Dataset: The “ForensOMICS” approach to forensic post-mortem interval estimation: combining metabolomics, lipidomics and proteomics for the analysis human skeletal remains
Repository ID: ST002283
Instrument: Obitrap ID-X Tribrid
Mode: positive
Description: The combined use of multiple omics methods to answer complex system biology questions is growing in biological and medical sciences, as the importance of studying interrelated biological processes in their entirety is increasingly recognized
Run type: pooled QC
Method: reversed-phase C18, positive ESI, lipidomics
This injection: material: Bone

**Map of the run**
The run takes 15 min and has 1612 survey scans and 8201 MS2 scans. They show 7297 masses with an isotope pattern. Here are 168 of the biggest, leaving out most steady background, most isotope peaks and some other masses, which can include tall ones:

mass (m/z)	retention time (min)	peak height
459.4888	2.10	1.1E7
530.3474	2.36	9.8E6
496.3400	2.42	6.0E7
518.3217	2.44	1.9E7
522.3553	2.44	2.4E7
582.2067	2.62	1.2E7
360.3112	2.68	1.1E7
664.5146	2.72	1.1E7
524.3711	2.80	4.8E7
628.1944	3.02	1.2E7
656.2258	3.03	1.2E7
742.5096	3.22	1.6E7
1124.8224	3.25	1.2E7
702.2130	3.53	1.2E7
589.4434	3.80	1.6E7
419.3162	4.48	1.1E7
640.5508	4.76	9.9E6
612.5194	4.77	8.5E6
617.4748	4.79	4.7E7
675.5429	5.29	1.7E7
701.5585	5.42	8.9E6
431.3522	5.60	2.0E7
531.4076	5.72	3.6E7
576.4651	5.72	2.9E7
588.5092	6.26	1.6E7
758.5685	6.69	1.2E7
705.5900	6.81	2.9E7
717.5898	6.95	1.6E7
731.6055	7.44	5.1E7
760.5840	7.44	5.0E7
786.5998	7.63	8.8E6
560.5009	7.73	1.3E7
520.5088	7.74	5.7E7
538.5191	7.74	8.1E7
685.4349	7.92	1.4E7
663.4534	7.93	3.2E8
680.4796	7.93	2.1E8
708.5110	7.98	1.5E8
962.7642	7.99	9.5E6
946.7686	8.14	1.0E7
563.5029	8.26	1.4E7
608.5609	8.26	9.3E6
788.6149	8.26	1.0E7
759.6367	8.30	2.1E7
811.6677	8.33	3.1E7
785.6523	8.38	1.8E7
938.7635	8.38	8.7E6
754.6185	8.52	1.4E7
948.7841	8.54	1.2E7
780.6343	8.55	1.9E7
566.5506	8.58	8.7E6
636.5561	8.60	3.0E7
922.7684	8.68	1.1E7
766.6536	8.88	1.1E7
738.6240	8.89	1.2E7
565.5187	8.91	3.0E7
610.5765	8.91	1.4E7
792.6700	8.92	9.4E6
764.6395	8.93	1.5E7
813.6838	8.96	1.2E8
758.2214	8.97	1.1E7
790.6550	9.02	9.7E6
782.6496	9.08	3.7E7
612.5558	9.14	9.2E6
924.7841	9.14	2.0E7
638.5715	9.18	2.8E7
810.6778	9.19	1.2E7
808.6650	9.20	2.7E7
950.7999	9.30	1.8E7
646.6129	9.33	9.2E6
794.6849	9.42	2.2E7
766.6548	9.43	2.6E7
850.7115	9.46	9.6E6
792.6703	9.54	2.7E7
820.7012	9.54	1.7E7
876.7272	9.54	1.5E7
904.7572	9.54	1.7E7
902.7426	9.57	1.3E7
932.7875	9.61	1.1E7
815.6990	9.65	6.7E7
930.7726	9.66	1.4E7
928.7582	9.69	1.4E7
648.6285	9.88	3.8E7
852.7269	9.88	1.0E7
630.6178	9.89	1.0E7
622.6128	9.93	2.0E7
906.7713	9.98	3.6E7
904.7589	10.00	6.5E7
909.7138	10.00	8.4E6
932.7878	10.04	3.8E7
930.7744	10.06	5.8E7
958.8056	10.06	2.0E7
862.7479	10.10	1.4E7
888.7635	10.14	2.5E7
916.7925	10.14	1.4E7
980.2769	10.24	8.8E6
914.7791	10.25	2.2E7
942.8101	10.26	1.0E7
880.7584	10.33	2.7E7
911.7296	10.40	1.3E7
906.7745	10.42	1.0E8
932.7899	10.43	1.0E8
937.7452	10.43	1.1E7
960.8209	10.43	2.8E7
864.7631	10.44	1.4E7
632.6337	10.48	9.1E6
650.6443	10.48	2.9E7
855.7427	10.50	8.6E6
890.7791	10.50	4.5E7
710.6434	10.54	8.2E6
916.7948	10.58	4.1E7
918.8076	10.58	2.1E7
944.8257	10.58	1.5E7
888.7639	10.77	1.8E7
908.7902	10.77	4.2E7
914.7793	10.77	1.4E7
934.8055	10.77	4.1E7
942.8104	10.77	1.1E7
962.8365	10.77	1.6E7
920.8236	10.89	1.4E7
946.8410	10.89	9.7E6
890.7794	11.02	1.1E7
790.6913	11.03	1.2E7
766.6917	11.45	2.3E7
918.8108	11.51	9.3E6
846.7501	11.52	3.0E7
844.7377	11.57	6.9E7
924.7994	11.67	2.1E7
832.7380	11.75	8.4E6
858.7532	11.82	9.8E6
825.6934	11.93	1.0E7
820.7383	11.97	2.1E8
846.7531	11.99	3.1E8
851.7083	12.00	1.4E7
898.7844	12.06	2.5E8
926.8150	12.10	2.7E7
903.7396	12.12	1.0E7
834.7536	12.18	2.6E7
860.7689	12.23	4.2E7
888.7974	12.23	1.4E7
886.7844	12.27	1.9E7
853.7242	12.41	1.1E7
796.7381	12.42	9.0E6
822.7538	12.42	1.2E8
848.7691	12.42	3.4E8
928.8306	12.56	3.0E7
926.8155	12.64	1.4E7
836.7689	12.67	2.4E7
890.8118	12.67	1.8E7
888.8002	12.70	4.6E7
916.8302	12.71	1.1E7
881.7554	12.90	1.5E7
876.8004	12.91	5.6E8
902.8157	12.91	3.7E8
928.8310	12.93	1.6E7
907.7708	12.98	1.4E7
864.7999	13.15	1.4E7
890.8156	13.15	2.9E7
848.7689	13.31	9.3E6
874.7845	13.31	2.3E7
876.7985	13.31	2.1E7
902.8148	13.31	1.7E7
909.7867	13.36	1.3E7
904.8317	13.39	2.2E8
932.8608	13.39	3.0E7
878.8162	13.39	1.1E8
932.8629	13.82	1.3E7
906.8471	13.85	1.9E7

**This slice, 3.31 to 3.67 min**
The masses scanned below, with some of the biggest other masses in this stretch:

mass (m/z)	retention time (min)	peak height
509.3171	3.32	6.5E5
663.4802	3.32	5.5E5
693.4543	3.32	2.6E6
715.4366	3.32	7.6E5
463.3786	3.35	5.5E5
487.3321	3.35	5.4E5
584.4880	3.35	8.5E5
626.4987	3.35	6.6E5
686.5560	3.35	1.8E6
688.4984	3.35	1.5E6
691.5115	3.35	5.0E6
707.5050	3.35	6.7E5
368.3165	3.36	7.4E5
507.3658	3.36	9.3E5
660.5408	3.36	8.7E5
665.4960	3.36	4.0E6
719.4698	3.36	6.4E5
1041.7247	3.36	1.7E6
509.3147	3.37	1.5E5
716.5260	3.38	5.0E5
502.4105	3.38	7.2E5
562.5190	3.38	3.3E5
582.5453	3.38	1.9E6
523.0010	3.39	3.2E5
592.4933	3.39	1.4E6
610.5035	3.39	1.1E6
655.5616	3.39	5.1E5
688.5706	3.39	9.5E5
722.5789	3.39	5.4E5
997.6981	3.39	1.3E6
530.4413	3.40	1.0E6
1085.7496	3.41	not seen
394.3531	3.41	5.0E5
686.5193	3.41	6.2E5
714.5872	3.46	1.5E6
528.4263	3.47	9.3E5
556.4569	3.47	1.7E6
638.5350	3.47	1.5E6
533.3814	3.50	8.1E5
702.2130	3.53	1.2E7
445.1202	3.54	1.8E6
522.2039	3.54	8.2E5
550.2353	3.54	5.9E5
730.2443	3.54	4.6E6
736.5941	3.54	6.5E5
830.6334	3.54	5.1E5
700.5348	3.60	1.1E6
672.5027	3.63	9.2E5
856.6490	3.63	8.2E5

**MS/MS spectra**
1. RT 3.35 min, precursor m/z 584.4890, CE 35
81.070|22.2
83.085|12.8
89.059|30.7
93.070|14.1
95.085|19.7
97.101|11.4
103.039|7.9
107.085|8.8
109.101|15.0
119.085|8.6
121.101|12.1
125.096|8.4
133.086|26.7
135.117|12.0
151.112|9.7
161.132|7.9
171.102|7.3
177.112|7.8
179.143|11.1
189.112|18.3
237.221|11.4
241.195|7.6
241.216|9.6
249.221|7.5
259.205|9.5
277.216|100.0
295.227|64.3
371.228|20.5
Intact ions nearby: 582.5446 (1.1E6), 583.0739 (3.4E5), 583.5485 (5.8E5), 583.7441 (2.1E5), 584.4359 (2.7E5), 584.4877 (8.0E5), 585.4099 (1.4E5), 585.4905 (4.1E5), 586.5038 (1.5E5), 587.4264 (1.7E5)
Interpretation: Ion formula probably C34H66NO6+. Estimated probability 0.54.
Peak assignments: 81.070 C6H9+; 83.085 C6H11+; 93.070 C7H9+; 95.085 C7H11+; 97.101 C7H13+; 103.039 C4H7O3+; 107.085 C8H11+; 109.101 C8H13+; 119.085 C9H11+; 121.101 C9H13+; 125.096 C8H13O+; 135.117 C10H15+; 151.112 C10H15O+; 161.132 C12H17+; 171.102 C9H15O3+; 179.143 C12H19O+; 189.112 C9H17O4+; 237.221 C16H29O+; 241.195 C18H25+; 241.216 C15H29O2+; 249.221 C17H29O+; 259.205 C18H27O+; 277.216 C18H29O2+; 295.227 C18H31O3+

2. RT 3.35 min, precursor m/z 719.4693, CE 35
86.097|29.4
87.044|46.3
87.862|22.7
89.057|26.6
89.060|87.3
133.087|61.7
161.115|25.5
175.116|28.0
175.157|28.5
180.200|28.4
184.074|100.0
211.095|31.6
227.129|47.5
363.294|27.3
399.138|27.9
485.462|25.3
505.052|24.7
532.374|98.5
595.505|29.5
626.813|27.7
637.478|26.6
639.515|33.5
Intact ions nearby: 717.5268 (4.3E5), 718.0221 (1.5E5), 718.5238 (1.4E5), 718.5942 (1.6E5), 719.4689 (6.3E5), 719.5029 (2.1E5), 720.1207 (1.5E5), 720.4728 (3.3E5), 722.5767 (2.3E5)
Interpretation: By mass alone: 87.044 C4H7O2+, 86.097 C5H12N+.

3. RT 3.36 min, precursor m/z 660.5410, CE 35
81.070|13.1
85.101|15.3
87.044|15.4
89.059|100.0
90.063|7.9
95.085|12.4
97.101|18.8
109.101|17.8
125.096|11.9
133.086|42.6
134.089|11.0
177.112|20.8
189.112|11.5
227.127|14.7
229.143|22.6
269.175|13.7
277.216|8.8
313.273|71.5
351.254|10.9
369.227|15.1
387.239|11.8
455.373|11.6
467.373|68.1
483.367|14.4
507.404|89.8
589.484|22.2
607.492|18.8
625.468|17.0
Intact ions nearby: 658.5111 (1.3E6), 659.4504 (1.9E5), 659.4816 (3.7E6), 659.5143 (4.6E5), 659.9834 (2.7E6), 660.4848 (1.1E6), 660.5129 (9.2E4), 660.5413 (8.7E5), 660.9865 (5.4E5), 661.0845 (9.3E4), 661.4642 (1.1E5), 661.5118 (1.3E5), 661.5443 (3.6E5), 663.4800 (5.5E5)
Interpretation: Ion formula probably C37H74NO8+. Estimated probability 0.69. The spectrum may be mixed.
Peak assignments: 81.070 C6H9+; 85.101 C6H13+; 87.044 C4H7O2+; 95.085 C7H11+; 97.101 C7H13+; 109.101 C8H13+; 125.096 C8H13O+; 189.112 C9H17O4+; 227.127 C12H19O4+; 229.143 C12H21O4+; 269.175 C15H25O4+; 277.216 C18H29O2+; 313.273 C19H37O3+; 351.254 C24H33NO+•; 455.373 C27H51O5+; 589.484 C37H65O5+; 607.492 C37H67O6+ (2 H2O + NH3 lost)

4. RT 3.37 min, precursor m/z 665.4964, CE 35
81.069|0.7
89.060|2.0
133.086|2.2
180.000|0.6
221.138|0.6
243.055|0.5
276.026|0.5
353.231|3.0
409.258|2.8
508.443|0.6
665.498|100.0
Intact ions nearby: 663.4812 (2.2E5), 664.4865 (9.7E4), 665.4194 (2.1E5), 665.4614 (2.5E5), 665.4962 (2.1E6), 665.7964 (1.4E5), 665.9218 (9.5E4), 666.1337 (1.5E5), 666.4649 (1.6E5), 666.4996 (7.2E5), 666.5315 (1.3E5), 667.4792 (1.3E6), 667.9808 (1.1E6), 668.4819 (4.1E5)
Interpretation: Likely formula C37H70O8 ([M+Na]+, ion C37H70NaO8+). A better scan would help confirm this. Estimated probability 0.78.
Peak assignments: 81.069 C6H9+; 353.231 C20H33O5+; 665.498 C37H70NaO8+ (precursor)

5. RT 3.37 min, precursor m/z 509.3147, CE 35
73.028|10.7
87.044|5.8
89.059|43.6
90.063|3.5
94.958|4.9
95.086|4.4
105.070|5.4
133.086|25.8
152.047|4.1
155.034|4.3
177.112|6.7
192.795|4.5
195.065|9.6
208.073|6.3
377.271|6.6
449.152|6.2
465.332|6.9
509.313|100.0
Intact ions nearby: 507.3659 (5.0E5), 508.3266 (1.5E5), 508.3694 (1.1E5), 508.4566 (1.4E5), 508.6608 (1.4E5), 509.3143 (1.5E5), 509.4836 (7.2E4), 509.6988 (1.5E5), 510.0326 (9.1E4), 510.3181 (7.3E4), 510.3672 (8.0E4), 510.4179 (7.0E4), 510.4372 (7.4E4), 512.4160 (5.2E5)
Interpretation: By mass alone: 155.034 C7H7O4+, 105.070 C8H9+, 95.086 C7H11+, 89.059 C4H9O2+, 87.044 C4H7O2+, 73.028 C3H5O2+. Often a marker: 89.059 (polyethylene glycol unit); isomers are possible. The spectrum may be mixed.

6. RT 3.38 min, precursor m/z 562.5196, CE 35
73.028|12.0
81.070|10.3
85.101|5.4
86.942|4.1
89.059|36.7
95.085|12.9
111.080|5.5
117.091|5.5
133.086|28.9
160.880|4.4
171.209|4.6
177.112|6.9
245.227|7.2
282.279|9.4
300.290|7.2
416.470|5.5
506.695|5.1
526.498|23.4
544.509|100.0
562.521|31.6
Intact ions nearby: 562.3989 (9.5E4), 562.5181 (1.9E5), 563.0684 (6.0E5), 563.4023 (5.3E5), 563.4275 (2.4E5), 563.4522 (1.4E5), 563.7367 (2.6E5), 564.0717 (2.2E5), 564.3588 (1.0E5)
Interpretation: Ion formula probably C36H68NO3+. Estimated probability 0.59. The spectrum may be mixed.
Peak assignments: 73.028 C3H5O2+; 81.070 C6H9+; 85.101 C6H13+; 95.085 C7H11+; 111.080 C7H11O+; 117.091 C6H13O2+; 245.227 C18H29+; 282.279 C18H36NO+; 300.290 C18H38NO2+; 526.498 C36H64NO+ (2 H2O lost); 544.509 C36H66NO2+ (H2O lost); 562.521 C36H68NO3+ (precursor)

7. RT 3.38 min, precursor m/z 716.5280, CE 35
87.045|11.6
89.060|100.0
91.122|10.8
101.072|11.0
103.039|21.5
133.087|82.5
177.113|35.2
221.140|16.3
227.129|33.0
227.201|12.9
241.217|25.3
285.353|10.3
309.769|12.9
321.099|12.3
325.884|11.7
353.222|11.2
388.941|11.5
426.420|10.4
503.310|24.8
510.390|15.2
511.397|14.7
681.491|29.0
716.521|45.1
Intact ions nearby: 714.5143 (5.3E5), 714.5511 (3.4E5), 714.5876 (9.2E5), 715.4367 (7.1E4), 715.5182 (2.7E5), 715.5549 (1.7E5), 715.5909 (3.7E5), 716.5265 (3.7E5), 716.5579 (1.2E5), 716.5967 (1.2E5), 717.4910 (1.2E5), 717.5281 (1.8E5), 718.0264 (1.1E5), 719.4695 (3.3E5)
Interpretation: Precursor loses H2O + NH3 to 681.491. By mass alone: 89.060 C4H9O2+, 87.045 C4H7O2+. Often a marker: 89.060 (polyethylene glycol unit); isomers are possible.

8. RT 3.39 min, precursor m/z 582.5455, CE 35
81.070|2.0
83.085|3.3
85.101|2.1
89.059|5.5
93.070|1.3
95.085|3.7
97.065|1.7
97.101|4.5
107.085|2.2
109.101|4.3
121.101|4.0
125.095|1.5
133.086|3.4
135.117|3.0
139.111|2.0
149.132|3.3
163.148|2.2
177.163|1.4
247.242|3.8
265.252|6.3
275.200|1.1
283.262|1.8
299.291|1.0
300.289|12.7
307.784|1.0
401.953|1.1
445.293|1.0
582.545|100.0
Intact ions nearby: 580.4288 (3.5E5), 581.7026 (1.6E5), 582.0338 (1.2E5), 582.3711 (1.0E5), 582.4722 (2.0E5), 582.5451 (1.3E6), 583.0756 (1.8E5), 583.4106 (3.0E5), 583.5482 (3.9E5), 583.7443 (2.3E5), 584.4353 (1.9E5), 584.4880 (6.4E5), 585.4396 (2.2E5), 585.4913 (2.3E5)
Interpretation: Ion formula probably C36H72NO4+. Estimated probability 0.78.
Peak assignments: 81.070 C6H9+; 83.085 C6H11+; 85.101 C6H13+; 93.070 C7H9+; 95.085 C7H11+; 97.065 C6H9O+; 97.101 C7H13+; 107.085 C8H11+; 109.101 C8H13+; 121.101 C9H13+; 125.095 C8H13O+; 135.117 C10H15+; 139.111 C9H15O+; 149.132 C11H17+; 163.148 C12H19+; 177.163 C13H21+; 247.242 C18H31+; 265.252 C18H33O+; 275.200 C18H27O2+; 283.262 C18H35O2+; 300.289 C18H38NO2+; 582.545 C36H72NO4+ (precursor)

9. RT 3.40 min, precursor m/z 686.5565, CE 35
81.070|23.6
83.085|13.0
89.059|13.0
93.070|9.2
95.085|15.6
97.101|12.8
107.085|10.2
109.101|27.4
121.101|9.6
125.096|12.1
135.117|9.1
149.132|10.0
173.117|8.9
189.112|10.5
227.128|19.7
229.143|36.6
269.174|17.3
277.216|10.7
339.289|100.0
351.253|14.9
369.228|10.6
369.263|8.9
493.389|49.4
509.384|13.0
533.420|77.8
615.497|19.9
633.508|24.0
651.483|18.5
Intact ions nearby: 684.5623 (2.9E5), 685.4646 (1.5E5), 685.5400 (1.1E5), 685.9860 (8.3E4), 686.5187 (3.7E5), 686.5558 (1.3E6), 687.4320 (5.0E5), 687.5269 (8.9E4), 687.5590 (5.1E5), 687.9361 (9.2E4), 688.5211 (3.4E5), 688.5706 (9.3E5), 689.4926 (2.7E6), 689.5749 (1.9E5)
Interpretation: Ion formula probably C39H76NO8+.
Peak assignments: 81.070 C6H9+; 83.085 C6H11+; 93.070 C7H9+; 95.085 C7H11+; 97.101 C7H13+; 107.085 C8H11+; 109.101 C8H13+; 121.101 C9H13+; 125.096 C8H13O+; 135.117 C10H15+; 149.132 C11H17+; 173.117 C9H17O3+; 189.112 C9H17O4+; 227.128 C12H19O4+; 229.143 C12H21O4+; 269.174 C15H25O4+; 277.216 C18H29O2+; 339.289 C21H39O3+; 351.253 C21H35O4+; 369.263 C21H37O5+; 615.497 C39H67O5+; 633.508 C39H69O6+ (2 H2O + NH3 lost)

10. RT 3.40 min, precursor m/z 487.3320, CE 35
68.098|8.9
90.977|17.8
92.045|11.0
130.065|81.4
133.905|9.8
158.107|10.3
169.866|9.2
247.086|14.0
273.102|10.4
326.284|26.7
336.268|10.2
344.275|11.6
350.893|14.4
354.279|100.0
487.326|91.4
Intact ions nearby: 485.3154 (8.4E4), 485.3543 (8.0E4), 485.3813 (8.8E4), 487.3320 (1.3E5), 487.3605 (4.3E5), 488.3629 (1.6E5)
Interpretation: By mass alone: 130.065 C9H8N+. Often a marker: 130.065 (indole methylene); isomers are possible. Ranked ion formulas (unconfirmed): C32H43N2O2+, score 0.29. The spectrum may be mixed.

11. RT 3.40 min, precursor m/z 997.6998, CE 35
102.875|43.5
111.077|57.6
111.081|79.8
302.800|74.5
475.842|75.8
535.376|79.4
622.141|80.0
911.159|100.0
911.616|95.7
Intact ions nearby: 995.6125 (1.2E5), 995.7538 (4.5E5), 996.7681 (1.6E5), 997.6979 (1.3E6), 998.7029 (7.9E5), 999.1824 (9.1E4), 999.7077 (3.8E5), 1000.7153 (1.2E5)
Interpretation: Ion formula C50H102NaO17+; adduct and structure open. This ion alone may not settle the call. Much of the strong signal is not assigned to this ion.

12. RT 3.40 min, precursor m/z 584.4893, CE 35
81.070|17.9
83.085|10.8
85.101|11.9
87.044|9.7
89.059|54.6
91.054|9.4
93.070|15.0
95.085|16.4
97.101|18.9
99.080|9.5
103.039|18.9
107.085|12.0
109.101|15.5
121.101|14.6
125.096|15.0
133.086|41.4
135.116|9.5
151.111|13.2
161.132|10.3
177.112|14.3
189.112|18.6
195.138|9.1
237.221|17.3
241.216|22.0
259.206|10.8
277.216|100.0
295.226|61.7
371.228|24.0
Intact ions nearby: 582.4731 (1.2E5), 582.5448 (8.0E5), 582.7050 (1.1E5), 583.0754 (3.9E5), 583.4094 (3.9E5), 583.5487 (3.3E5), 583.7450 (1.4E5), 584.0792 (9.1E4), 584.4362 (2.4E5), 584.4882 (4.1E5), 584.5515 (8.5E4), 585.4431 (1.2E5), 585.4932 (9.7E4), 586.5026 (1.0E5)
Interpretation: Ion formula probably C34H66NO6+. Estimated probability 0.54. The spectrum may be mixed.
Peak assignments: 81.070 C6H9+; 83.085 C6H11+; 85.101 C6H13+; 87.044 C4H7O2+; 91.054 C7H7+; 93.070 C7H9+; 95.085 C7H11+; 97.101 C7H13+; 99.080 C6H11O+; 103.039 C4H7O3+; 107.085 C8H11+; 109.101 C8H13+; 121.101 C9H13+; 125.096 C8H13O+; 135.116 C10H15+; 151.111 C10H15O+; 161.132 C12H17+; 189.112 C9H17O4+; 195.138 C12H19O2+; 237.221 C16H29O+; 241.216 C15H29O2+; 259.206 C18H27O+; 277.216 C18H29O2+; 295.226 C18H31O3+

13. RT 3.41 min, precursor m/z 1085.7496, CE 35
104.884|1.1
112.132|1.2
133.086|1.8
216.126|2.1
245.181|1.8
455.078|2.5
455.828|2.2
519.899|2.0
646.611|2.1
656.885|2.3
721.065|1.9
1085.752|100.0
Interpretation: Ion formula probably C54H110NaO19+. This ion alone may not settle the call.

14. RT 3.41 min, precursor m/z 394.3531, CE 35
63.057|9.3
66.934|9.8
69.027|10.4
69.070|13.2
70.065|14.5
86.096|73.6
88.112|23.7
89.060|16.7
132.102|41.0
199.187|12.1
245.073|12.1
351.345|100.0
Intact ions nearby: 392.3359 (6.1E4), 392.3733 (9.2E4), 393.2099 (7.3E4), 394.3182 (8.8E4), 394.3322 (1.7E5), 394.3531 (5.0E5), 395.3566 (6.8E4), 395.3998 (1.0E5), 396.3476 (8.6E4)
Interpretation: By mass alone: 132.102 C6H14NO2+, 89.060 C4H9O2+, 88.112 C5H14N+, 86.096 C5H12N+, 70.065 C4H8N+, 69.070 C5H9+. Often a marker: 89.060 (polyethylene glycol unit), 86.096 (leucine or isoleucine immonium); isomers are possible.

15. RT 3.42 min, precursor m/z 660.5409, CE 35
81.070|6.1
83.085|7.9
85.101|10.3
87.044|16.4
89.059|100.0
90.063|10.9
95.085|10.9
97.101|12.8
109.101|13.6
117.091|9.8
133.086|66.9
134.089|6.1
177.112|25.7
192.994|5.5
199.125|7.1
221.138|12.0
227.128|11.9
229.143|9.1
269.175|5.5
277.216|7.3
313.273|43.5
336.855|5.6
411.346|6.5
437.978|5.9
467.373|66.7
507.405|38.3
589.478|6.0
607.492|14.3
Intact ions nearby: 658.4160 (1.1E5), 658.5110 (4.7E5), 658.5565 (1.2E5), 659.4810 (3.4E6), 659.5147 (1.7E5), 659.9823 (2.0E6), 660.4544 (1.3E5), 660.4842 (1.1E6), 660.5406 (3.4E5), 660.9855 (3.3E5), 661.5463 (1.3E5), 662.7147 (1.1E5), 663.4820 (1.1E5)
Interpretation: Comes out with scan 4, and together they fit one molecule, C37H70O8, as [M+Na]+ there and [M+NH4]+ here. So this ion is probably C37H74NO8+.
Peak assignments: 81.070 C6H9+; 83.085 C6H11+; 85.101 C6H13+; 87.044 C4H7O2+; 95.085 C7H11+; 97.101 C7H13+; 109.101 C8H13+; 117.091 C6H13O2+; 227.128 C12H19O4+; 229.143 C12H21O4+; 269.175 C15H25O4+; 277.216 C18H29O2+; 313.273 C19H37O3+; 411.346 C25H47O4+; 607.492 C37H67O6+ (2 H2O + NH3 lost)

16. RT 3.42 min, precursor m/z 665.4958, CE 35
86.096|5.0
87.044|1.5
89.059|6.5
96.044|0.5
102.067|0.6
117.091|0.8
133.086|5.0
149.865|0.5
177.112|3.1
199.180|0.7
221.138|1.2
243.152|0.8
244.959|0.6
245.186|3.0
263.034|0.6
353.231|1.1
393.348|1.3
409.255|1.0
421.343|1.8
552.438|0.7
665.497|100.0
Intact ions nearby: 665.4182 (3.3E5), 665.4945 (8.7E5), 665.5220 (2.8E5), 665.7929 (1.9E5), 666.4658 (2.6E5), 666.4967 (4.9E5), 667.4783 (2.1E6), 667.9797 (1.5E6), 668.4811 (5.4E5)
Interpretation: By mass alone: 117.091 C6H13O2+, 96.044 C5H6NO+, 89.059 C4H9O2+, 87.044 C4H7O2+, 86.096 C5H12N+. Often a marker: 89.059 (polyethylene glycol unit), 86.096 (leucine or isoleucine immonium); isomers are possible.

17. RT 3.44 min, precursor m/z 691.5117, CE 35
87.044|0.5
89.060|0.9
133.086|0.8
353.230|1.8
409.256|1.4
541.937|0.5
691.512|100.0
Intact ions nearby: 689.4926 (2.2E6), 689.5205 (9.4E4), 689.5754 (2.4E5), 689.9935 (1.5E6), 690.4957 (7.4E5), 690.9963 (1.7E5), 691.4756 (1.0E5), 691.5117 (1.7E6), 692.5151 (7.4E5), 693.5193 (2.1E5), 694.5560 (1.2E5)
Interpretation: Likely formula C39H72O8 ([M+Na]+, ion C39H72NaO8+). A better scan would help confirm this. Estimated probability 0.89.
Peak assignments: 87.044 C4H7O2+; 691.512 C39H72NaO8+ (precursor)

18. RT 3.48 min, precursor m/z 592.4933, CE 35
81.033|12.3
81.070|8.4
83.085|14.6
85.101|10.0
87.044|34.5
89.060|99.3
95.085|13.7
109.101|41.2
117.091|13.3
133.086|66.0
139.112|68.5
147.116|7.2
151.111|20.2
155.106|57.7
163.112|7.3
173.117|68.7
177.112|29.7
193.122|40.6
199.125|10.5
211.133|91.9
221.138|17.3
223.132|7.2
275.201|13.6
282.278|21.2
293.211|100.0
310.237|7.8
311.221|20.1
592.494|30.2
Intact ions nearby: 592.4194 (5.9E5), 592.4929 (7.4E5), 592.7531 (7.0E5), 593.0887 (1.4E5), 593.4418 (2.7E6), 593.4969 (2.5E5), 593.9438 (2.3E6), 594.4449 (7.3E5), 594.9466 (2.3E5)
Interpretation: Ion formula probably C36H66NO5+. This ion alone may not settle the call. Estimated probability 0.55. The spectrum may be mixed.
Peak assignments: 81.033 C5H5O+; 81.070 C6H9+; 83.085 C6H11+; 85.101 C6H13+; 87.044 C4H7O2+; 95.085 C7H11+; 109.101 C8H13+; 117.091 C6H13O2+; 139.112 C9H15O+; 147.116 C11H15+; 151.111 C10H15O+; 155.106 C9H15O2+; 163.112 C11H15O+; 173.117 C9H17O3+; 193.122 C12H17O2+; 211.133 C12H19O3+; 223.132 C13H19O3+; 275.201 C18H27O2+; 282.278 C18H36NO+; 293.211 C18H29O3+; 310.237 C18H32NO3+; 311.221 C18H31O4+; 592.494 C36H66NO5+ (precursor)

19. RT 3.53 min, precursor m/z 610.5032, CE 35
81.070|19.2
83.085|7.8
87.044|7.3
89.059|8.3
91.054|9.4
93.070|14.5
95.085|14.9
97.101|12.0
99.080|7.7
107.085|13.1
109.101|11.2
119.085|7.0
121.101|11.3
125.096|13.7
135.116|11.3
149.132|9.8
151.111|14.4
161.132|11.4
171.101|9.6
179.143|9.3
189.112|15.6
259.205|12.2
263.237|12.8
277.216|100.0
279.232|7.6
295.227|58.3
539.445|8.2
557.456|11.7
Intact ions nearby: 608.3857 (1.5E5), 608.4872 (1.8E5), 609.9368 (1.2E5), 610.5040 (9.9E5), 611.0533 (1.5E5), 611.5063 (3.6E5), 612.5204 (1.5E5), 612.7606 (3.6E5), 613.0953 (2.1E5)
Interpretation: Likely formula C36H64O6 ([M+NH4]+, ion C36H68NO6+). Estimated probability 0.75.
Peak assignments: 81.070 C6H9+; 83.085 C6H11+; 87.044 C4H7O2+; 91.054 C7H7+; 93.070 C7H9+; 95.085 C7H11+; 97.101 C7H13+; 99.080 C6H11O+; 107.085 C8H11+; 109.101 C8H13+; 119.085 C9H11+; 121.101 C9H13+; 125.096 C8H13O+; 135.116 C10H15+; 149.132 C11H17+; 151.111 C10H15O+; 161.132 C12H17+; 171.101 C9H15O3+; 179.143 C12H19O+; 189.112 C9H17O4+; 259.205 C18H27O+; 263.237 C18H31O+; 277.216 C18H29O2+; 279.232 C18H31O2+; 295.227 C18H31O3+; 539.445 C36H59O3+; 557.456 C36H61O4+ (2 H2O + NH3 lost)

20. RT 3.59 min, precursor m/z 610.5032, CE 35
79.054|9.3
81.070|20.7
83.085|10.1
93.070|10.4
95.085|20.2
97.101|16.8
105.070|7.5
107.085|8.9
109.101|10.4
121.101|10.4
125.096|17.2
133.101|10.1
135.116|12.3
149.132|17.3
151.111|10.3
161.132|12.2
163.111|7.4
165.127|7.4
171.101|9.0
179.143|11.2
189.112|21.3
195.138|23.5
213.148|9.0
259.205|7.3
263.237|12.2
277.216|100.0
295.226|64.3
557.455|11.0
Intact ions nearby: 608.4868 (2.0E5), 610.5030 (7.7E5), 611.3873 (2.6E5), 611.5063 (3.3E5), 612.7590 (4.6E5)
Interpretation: Likely formula C36H64O6 ([M+NH4]+, ion C36H68NO6+). Estimated probability 0.75.
Peak assignments: 79.054 C6H7+; 81.070 C6H9+; 83.085 C6H11+; 93.070 C7H9+; 95.085 C7H11+; 97.101 C7H13+; 105.070 C8H9+; 107.085 C8H11+; 109.101 C8H13+; 121.101 C9H13+; 125.096 C8H13O+; 135.116 C10H15+; 149.132 C11H17+; 151.111 C10H15O+; 161.132 C12H17+; 163.111 C11H15O+; 165.127 C11H17O+; 171.101 C9H15O3+; 179.143 C12H19O+; 189.112 C9H17O4+; 195.138 C12H19O2+; 213.148 C12H21O3+; 259.205 C18H27O+; 263.237 C18H31O+; 277.216 C18H29O2+; 295.226 C18H31O3+; 557.455 C36H61O4+ (2 H2O + NH3 lost)

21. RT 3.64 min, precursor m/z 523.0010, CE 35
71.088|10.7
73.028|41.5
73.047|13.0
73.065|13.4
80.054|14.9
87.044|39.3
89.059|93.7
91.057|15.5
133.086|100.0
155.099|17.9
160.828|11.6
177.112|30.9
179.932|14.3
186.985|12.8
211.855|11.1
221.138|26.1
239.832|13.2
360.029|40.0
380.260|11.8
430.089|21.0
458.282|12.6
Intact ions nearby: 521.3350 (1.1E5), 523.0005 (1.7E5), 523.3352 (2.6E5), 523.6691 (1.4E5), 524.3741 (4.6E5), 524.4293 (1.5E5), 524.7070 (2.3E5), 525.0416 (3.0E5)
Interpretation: By mass alone: 89.059 C4H9O2+, 87.044 C4H7O2+, 73.065 C4H9O+, 73.028 C3H5O2+. Often a marker: 89.059 (polyethylene glycol unit); isomers are possible. The spectrum may be mixed.

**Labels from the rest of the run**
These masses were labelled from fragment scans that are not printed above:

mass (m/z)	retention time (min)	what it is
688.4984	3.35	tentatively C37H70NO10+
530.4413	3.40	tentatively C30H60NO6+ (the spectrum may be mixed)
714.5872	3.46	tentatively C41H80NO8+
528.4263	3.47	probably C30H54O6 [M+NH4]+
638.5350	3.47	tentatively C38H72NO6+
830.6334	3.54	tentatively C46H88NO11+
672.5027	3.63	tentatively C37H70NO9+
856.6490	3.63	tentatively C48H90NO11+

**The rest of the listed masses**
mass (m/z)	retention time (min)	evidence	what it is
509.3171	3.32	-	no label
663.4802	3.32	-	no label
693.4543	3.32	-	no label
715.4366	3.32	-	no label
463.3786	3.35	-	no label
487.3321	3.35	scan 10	no label
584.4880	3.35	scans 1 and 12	tentatively C34H66NO6+
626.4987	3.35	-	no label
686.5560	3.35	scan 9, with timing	probably [M+NH4]+ of the molecule that gives 691.5115 (C39H72O8)
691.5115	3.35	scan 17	probably C39H72O8 [M+Na]+
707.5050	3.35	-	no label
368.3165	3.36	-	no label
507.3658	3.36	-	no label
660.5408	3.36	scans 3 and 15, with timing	probably [M+NH4]+ of the molecule that gives 665.4960 (C37H70O8)
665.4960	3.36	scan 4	probably C37H70O8 [M+Na]+
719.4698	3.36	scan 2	no label
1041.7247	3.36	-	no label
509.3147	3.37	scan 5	no label
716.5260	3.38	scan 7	no label
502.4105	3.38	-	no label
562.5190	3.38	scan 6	tentatively C36H68NO3+ (the spectrum may be mixed)
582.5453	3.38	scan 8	tentatively C36H72NO4+
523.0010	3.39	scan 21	no label
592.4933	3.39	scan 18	tentatively C36H66NO5+ (the spectrum may be mixed)
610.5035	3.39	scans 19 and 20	probably C36H64O6 [M+NH4]+
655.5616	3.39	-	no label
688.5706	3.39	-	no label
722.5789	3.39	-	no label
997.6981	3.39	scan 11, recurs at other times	probably C50H102NaO17+ (the spectrum may be mixed) (perhaps background, or a peak's tail)
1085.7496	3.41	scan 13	tentatively C54H110NaO19+ (not in the survey scan, so doubtful)
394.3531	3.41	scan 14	no label
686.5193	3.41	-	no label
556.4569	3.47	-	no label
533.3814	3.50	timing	probably [M+Na]+ of the molecule that gives 528.4263 (C30H54O6)
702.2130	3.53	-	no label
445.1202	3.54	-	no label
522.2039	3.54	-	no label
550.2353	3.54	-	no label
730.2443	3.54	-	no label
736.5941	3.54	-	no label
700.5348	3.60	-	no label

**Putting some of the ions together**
- At 3.35 min, 2 masses probably come from one molecule, C39H72O8: 691.5115 [M+Na]+ and 686.5560 [M+NH4]+.
- At 3.36 min, 2 masses probably come from one molecule, C37H70O8: 665.4960 [M+Na]+ and 660.5408 [M+NH4]+.
- At 3.47 min, 2 masses probably come from one molecule, C30H54O6: 528.4263 [M+NH4]+ and 533.3814 [M+Na]+.